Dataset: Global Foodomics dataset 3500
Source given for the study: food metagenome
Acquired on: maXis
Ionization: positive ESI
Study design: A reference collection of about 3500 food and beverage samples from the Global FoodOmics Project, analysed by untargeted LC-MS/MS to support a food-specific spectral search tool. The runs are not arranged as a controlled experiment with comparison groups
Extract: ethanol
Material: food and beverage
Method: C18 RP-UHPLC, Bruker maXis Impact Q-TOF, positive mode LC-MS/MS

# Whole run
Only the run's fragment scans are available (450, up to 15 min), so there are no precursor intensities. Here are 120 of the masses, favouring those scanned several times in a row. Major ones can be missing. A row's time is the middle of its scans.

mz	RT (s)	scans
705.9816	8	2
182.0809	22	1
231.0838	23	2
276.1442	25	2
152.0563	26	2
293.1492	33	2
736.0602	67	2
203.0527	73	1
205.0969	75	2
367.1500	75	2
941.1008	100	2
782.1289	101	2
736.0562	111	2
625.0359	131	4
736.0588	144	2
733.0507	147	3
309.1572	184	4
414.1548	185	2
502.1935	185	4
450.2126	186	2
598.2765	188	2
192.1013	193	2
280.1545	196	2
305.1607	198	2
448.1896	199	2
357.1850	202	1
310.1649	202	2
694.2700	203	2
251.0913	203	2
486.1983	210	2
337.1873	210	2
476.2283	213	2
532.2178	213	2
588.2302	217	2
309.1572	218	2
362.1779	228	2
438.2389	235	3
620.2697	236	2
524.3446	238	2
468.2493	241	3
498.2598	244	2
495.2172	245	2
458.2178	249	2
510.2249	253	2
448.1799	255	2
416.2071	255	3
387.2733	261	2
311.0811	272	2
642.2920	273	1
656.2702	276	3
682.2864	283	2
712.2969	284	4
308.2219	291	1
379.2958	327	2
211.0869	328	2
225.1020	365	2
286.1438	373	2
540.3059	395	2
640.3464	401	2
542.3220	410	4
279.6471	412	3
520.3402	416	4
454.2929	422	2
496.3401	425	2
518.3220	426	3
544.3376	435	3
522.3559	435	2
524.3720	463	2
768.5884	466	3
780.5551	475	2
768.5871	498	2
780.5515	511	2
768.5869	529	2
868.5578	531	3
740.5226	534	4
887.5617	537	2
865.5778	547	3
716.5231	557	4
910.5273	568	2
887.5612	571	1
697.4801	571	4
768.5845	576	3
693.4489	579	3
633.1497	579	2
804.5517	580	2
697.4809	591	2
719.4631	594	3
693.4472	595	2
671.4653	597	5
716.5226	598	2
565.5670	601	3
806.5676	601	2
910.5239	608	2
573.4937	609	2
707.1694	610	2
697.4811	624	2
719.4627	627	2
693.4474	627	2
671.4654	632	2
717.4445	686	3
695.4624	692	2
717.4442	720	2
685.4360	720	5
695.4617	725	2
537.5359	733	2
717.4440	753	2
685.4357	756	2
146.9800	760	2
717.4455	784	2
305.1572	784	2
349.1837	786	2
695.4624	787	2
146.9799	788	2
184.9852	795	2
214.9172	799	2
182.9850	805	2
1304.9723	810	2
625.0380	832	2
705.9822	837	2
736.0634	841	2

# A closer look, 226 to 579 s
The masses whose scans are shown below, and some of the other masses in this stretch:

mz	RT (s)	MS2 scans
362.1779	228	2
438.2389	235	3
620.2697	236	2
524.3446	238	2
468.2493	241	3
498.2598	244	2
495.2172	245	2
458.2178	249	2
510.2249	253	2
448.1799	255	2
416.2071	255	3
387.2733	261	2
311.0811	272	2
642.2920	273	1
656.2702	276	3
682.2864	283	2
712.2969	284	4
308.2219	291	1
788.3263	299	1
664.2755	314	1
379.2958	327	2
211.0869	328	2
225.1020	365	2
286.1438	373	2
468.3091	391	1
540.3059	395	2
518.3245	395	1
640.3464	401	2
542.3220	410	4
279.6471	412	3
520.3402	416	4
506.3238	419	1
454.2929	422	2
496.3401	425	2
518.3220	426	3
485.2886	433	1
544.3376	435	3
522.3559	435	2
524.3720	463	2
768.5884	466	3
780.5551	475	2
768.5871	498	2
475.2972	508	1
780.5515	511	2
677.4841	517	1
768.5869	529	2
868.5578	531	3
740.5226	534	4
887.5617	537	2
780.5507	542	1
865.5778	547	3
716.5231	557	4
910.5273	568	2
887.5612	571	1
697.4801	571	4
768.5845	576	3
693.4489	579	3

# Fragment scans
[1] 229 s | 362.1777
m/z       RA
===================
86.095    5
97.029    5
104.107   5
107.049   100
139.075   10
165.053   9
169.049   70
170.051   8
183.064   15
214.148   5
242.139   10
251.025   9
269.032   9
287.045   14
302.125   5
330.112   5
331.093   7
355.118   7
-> Fragments with one fitting formula: 139.075 C8H11O2+, 107.049 C7H7O+, 97.029 C5H5O2+. No confident formula. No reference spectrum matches.

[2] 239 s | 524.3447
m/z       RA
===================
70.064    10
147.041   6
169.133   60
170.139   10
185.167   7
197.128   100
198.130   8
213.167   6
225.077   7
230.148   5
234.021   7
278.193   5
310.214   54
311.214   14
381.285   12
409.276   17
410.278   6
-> Tentatively CC(C)CC(NC(=O)C(N)C(C)C)C(=O)N1CCCC1C(=O)NC(C(=O)N1CCCC1C(=O)O)C(C)C or a related isomer (C26H45N5O6, [M+H]+). Confidence 0.52. Likely class: Polypeptides.
Assigned peaks: 169.133 C9H17N2O+; 197.128 C10H17N2O2+; 225.077 C12H9N4O+; 310.214 C18H30O4+•; 381.285 C20H37N4O3+ loss of C6H9NO3
Possible structures for C26H45N5O6 [M+H]+ (probability): 45% CC(C)CC(NC(=O)C(N)C(C)C)C(=O)N1CCCC1C(=O)NC(C(=O)N1CCCC1C(=O)O)C(C)C; 5% CCC(C)C(NC(=O)C(N)C(C)C)C(=O)N1CCCC1C(=O)NC(C(=O)N1CCCC1C(=O)O)C(C)C (in silico); 50% not listed

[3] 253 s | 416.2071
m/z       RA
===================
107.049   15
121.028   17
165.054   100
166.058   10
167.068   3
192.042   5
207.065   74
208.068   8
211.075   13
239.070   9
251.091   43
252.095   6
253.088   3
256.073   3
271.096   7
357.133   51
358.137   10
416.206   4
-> Tentative composition C23H30NO6+. Confidence 0.55.
Assigned peaks: 107.049 C7H7O+; 121.028 C7H5O2+; 165.054 C9H9O3+; 207.065 C11H11O4+; 211.075 C14H11O2+; 239.070 C15H11O3+ loss of C8H19NO3; 251.091 C13H15O5+ loss of C10H15NO; 271.096 C16H15O4+ loss of C7H15NO2; 357.133 C20H21O6+ loss of C3H9N; 416.206 C23H30NO6+ precursor

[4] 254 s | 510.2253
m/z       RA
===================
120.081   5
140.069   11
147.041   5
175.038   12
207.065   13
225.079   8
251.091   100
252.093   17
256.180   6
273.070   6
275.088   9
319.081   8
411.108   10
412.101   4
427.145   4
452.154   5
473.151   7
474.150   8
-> Fragments with one fitting formula: 120.081 C8H10N+. Candidate ion formulas, none certain: C30H33NNaO5+, score 0.10. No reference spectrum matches.

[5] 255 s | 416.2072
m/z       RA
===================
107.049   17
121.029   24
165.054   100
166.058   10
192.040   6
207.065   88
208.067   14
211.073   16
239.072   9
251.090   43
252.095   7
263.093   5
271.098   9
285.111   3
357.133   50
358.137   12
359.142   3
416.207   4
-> Tentative composition C23H30NO6+. Confidence 0.55.
Assigned peaks: 107.049 C7H7O+; 121.029 C7H5O2+; 165.054 C9H9O3+; 207.065 C11H11O4+; 251.090 C13H15O5+ loss of C10H15NO; 357.133 C20H21O6+ loss of C3H9N; 416.207 C23H30NO6+ precursor

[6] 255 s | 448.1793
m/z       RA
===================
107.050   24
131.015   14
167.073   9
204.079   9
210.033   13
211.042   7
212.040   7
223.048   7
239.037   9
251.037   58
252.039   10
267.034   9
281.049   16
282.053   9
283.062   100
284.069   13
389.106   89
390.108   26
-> Tentative composition C23H30NO6S+. Confidence 0.66.
Assigned peaks: 107.050 C7H7O+; 131.015 C5H7O2S+; 167.073 C6H15O3S+; 211.042 C10H11O3S+; 239.037 C11H11O4S+; 251.037 C12H11O4S+ loss of C11H19NO2; 283.062 C13H15O5S+ loss of C10H15NO; 389.106 C20H21O6S+ loss of C3H9N
Possible structures for C23H30NO6S [M]+ (probability): 15% COc1cc(C=C(SCc2ccc(O)cc2)C(=O)OCC[N+](C)(C)C)cc(OC)c1O (in silico); 85% not listed

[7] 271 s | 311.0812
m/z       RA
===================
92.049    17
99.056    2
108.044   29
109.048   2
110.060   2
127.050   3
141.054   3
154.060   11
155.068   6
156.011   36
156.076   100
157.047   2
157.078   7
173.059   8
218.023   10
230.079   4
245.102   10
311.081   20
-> [M+H]+ of C12H14N4O4S, probably Sulfadimethoxine, COc1cc(NS(=O)(=O)c2ccc(N)cc2)nc(OC)n1. Confidence 0.79. Likely class: Benzene and substituted derivatives.
Assigned peaks: 92.049 C6H6N+ from *c1ccc(N)cc1; 108.044 C6H6NO+; 156.011 C6H6NO2S+ from *S(=O)(=O)c1ccc(N)cc1; 156.076 C6H10N3O2+ from *Nc1cc(OC)nc(OC)n1; 218.023 C6H8N3O4S+ from *S(=O)(=O)Nc1cc(OC)nc(OC)n1; 245.102 C12H13N4O2+ loss of H2O2S; 311.081 C12H15N4O4S+ precursor
Possible structures for C12H14N4O4S [M+H]+ (probability): 79% Sulfadimethoxine, COc1cc(NS(=O)(=O)c2ccc(N)cc2)nc(OC)n1; 9% sulphamoprine, COc1cc(OC)nc(NS(=O)(=O)c2ccc(N)cc2)n1; 5% Sulfadoxine, COc1ncnc(NS(=O)(=O)c2ccc(N)cc2)c1OC; 7% not listed

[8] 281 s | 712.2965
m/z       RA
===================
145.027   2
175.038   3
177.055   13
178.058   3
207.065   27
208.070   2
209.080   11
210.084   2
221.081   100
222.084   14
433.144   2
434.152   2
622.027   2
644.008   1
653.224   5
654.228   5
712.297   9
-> Tentative composition C37H46NO13+. Confidence 0.59.
Assigned peaks: 177.055 C10H9O3+; 207.065 C11H11O4+; 209.080 C11H13O4+; 221.081 C12H13O4+; 653.224 C34H37O13+ loss of C3H9N; 712.297 C37H46NO13+ precursor

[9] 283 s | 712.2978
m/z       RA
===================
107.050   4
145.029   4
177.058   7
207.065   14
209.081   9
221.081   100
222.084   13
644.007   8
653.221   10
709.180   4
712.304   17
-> Tentative composition C37H46NO13+. Confidence 0.59.
Assigned peaks: 145.029 C9H5O2+; 207.065 C11H11O4+; 209.081 C11H13O4+; 221.081 C12H13O4+; 653.221 C34H37O13+ loss of C3H9N

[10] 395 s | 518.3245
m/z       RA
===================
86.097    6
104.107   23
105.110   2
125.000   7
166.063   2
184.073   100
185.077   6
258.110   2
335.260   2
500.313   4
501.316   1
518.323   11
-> Level 3: LPC 18:3 | C26H48NO7P | [M+H]+. Double-bond position and branching are not determined.
Assigned peaks: 86.097 C5H12N+; 104.107 C5H14NO+; 125.000 C2H6O4P+; 184.073 C5H15NO4P+; 518.323 C26H49NO7P+ precursor

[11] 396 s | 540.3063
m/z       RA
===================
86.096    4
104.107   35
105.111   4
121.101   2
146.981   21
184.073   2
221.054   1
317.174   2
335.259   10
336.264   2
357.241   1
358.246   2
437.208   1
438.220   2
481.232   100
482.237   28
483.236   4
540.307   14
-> Comes out with scan 10, and together they fit one molecule, C26H48NO7P, as [M+H]+ there and [M+Na]+ here. So this ion is probably C26H48NNaO7P+.
Assigned peaks: 86.096 C5H12N+; 104.107 C5H14NO+; 146.981 C2H5NaO4P+; 481.232 C23H39NaO7P+ loss of C3H9N; 540.307 C26H48NNaO7P+ precursor

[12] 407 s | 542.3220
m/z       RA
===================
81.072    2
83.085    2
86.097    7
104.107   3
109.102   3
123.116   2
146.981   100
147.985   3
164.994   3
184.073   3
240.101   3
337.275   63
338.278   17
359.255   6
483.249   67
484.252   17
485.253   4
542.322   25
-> Likely formula C26H50NO7P ([M+Na]+, ion C26H50NNaO7P+). Confidence 1.00. Likely class: Glycerophospholipids.
Assigned peaks: 86.097 C5H12N+; 146.981 C2H5NaO4P+; 337.275 C21H37O3+; 359.255 C21H36NaO3+ loss of C5H14NO4P; 483.249 C23H41NaO7P+ loss of C3H9N; 542.322 C26H50NNaO7P+ precursor

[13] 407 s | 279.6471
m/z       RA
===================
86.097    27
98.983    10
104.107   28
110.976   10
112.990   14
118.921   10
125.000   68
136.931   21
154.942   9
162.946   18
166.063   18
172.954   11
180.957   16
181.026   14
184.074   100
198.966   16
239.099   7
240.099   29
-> Likely inorganic or metal-containing ion. This scan alone may not settle the call. Confidence 0.78.

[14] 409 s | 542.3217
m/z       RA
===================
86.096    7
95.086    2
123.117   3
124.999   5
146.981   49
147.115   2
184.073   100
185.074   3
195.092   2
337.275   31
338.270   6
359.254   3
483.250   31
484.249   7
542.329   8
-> Tentative composition C26H50NNaO7P+. Confidence 0.87.
Assigned peaks: 86.096 C5H12N+; 146.981 C2H5NaO4P+; 337.275 C24H35N+•

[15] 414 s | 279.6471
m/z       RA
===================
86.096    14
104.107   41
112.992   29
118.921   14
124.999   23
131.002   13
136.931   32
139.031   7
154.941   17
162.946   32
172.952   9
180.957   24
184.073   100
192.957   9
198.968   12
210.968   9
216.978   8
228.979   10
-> Likely inorganic or metal-containing ion. This scan alone may not settle the call. Confidence 0.78.

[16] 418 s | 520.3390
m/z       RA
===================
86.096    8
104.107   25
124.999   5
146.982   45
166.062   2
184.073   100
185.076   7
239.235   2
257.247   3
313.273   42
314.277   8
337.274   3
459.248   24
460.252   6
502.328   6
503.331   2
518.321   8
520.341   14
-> A weak lead: LPC 18:2, C26H50NO7P, [M+H]+. Confidence 0.54.
Assigned peaks: 86.096 C5H12N+; 104.107 C5H14NO+; 124.999 C2H6O4P+; 184.073 C5H15NO4P+; 313.273 C19H37O3+; 502.328 C26H49NO6P+ loss of H2O; 520.341 C26H51NO7P+ precursor

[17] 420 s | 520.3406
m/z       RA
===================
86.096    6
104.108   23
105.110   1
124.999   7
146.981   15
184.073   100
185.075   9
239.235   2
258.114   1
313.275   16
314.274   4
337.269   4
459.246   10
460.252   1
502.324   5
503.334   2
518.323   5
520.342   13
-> A weak lead: LPC 18:2, C26H50NO7P, [M+H]+. Confidence 0.54.
Assigned peaks: 86.096 C5H12N+; 104.108 C5H14NO+; 124.999 C2H6O4P+; 184.073 C5H15NO4P+; 313.275 C19H37O3+; 520.342 C26H51NO7P+ precursor

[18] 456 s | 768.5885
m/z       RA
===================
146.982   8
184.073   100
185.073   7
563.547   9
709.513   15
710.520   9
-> Mass differences fit C3H9N to 709.513. No confident formula. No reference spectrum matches. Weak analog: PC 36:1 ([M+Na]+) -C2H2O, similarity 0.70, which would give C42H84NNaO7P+.

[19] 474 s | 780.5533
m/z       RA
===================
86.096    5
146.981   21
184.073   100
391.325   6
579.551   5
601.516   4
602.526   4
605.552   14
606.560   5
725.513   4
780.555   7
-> Probably PC 36:5, C44H78NO8P, as [M+H]+. This scan alone may not settle the call. Confidence 0.81.
Assigned peaks: 86.096 C5H12N+; 184.073 C5H15NO4P+; 579.551 C41H71O+; 601.516 C39H69O4+ loss of C5H10NO4P; 602.526 C35H73NO4P+ loss of C9H6O4; 780.555 C44H79NO8P+ precursor

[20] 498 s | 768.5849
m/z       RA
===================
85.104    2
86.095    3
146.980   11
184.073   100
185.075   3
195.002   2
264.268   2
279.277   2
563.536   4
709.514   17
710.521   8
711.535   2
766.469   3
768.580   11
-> No confident formula. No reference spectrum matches. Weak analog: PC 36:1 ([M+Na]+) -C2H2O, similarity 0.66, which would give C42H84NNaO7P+.

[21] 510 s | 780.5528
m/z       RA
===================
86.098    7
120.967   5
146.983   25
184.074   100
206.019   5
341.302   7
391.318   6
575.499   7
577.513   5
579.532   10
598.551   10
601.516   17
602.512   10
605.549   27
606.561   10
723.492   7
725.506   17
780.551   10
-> Composition C44H79NO8P+; not identified further.

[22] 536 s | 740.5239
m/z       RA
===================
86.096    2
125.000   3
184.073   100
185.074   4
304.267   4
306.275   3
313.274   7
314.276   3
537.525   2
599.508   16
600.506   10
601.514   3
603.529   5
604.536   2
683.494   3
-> Composition C41H75NO8P+; not identified further. Confidence 0.97. Likely class: Glycerophospholipids. This scan alone may not settle the call.
Assigned peaks: 184.073 C5H15NO4P+; 313.274 C19H37O3+

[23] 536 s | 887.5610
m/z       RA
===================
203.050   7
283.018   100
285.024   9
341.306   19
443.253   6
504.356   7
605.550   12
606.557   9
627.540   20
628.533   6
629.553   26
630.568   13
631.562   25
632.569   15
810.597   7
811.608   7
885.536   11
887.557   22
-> Likely formula C45H85O13P ([M+Na]+, ion C45H85NaO13P+). Confidence 0.87. Likely class: Glycerophospholipids.
Assigned peaks: 283.018 C6H13NaO9P+; 341.306 C21H41O3+; 443.253 C21H41NaO6P+; 605.550 C39H73O4+; 631.562 C39H76NaO4+; 887.557 C45H85NaO13P+ precursor

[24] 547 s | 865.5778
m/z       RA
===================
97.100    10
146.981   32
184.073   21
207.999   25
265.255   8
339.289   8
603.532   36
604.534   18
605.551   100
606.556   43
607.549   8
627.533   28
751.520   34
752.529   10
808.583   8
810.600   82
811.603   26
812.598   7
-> Likely formula C45H85O13P ([M+H]+, ion C45H86O13P+). This scan alone may not settle the call. Confidence 0.90.
Assigned peaks: 339.289 C21H39O3+; 603.532 C39H71O4+; 605.551 C39H73O4+

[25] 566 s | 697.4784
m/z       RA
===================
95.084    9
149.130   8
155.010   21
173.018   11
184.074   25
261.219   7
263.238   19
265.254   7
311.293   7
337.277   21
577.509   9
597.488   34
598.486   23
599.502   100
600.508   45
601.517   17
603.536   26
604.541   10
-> Likely formula C39H69O8P ([M+H]+, ion C39H70O8P+). Confidence 0.88. Likely class: Glycerophospholipids. This scan alone may not settle the call.
Assigned peaks: 155.010 C3H8O5P+; 311.293 C20H39O2+; 597.488 C39H65O4+; 599.502 C39H67O4+ loss of H3PO4; 600.508 C39H68O4+•; 601.517 C39H69O4+ loss of HO4P

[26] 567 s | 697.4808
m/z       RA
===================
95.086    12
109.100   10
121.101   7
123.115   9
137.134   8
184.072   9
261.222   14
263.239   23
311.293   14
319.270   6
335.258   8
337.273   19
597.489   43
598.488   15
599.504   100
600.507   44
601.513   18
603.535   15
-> Likely formula C39H69O8P ([M+H]+, ion C39H70O8P+). Confidence 0.87. Likely class: Glycerophospholipids.
Assigned peaks: 95.086 C7H11+; 109.100 C8H13+; 121.101 C9H13+; 261.222 C18H29O+; 311.293 C20H39O2+; 335.258 C21H35O3+; 337.273 C21H37O3+; 597.489 C39H65O4+; 599.504 C39H67O4+ loss of H3PO4

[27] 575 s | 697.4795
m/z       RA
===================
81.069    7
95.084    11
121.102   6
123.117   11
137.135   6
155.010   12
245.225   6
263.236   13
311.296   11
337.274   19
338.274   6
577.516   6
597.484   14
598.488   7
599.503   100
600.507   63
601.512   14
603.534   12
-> A weak lead: PA 36:4, C39H69O8P, [M+H]+. Confidence 0.51.
Assigned peaks: 81.069 C6H9+; 95.084 C7H11+; 121.102 C9H13+; 123.117 C9H15+; 155.010 C3H8O5P+; 245.225 C18H29+; 263.236 C18H31O+; 337.274 C21H37O3+; 577.516 C37H69O4+ loss of C2HO4P; 597.484 C39H65O4+; 599.503 C39H67O4+ loss of H3PO4

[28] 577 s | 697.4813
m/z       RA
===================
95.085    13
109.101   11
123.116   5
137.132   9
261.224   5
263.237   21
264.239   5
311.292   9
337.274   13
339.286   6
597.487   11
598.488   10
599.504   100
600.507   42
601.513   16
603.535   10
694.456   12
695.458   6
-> A weak lead: PA 36:4, C39H69O8P, [M+H]+. Confidence 0.51.
Assigned peaks: 95.085 C7H11+; 109.101 C8H13+; 123.116 C9H15+; 137.132 C10H17+; 263.237 C18H31O+; 337.274 C21H37O3+; 597.487 C39H65O4+; 599.504 C39H67O4+ loss of H3PO4

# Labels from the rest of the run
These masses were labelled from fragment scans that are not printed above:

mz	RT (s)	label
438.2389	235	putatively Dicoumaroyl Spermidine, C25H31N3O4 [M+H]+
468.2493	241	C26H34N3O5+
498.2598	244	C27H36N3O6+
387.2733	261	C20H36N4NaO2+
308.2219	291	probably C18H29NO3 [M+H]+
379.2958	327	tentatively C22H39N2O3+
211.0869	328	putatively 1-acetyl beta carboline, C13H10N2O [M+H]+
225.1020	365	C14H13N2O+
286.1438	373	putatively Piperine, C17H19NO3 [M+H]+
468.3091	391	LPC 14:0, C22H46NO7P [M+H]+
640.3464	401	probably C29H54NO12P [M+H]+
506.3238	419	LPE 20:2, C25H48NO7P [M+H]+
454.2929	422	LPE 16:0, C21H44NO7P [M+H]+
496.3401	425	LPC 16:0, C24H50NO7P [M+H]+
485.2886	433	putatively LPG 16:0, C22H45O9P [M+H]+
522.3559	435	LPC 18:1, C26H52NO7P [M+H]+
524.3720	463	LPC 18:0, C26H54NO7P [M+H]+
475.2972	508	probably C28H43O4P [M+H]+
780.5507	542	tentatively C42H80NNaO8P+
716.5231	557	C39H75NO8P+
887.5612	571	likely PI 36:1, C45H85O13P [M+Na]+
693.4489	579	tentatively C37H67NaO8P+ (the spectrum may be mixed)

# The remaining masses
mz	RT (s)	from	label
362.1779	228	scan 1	unassigned
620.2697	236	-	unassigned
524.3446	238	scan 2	tentatively CC(C)CC(NC(=O)C(N)C(C)C)C(=O)N1CCCC1C(=O)NC(C(=O)N1CCCC1C(=O)O)C(C)C or an isomer, C26H45N5O6 [M+H]+
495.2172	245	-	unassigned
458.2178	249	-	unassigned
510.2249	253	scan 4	unassigned
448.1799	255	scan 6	tentatively C23H30NO6S+
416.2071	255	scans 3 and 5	tentatively C23H30NO6+
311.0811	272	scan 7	likely Sulfadimethoxine, C12H14N4O4S [M+H]+, often an added standard
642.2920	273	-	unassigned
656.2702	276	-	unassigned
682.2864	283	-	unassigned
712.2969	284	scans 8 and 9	tentatively C37H46NO13+
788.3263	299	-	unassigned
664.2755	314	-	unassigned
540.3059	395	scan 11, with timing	probably [M+Na]+ of the molecule that gives 518.3245 (LPC 18:3)
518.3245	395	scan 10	LPC 18:3, C26H48NO7P [M+H]+
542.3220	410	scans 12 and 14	probably C26H50NO7P [M+Na]+
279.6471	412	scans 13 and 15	probably an inorganic or metal-containing ion
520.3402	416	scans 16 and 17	tentatively LPC 18:2, C26H50NO7P [M+H]+
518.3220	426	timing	probably [M+Na]+ of the molecule that gives 496.3401 (LPC 16:0)
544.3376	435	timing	probably [M+Na]+ of the molecule that gives 522.3559 (LPC 18:1)
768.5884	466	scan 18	unassigned
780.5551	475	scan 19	likely PC 36:5, C44H78NO8P [M+H]+
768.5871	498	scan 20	unassigned
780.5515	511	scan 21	probably C44H79NO8P+
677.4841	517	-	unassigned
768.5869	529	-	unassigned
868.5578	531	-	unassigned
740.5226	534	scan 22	probably C41H75NO8P+
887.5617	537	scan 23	probably C45H85O13P [M+Na]+
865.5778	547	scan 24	probably C45H85O13P [M+H]+
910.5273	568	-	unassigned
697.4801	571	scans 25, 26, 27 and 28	tentatively PA 36:4, C39H69O8P [M+H]+
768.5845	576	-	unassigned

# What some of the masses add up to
- At 395 s, 2 masses probably come from one molecule, LPC 18:3 (C26H48NO7P): 518.3245 [M+H]+ and 540.3059 [M+Na]+.
- At 425 s, 2 masses probably come from one molecule, LPC 16:0 (C24H50NO7P): 496.3401 [M+H]+ and 518.3220 [M+Na]+.
- At 435 s, 2 masses probably come from one molecule, LPC 18:1 (C26H52NO7P): 522.3559 [M+H]+ and 544.3376 [M+Na]+.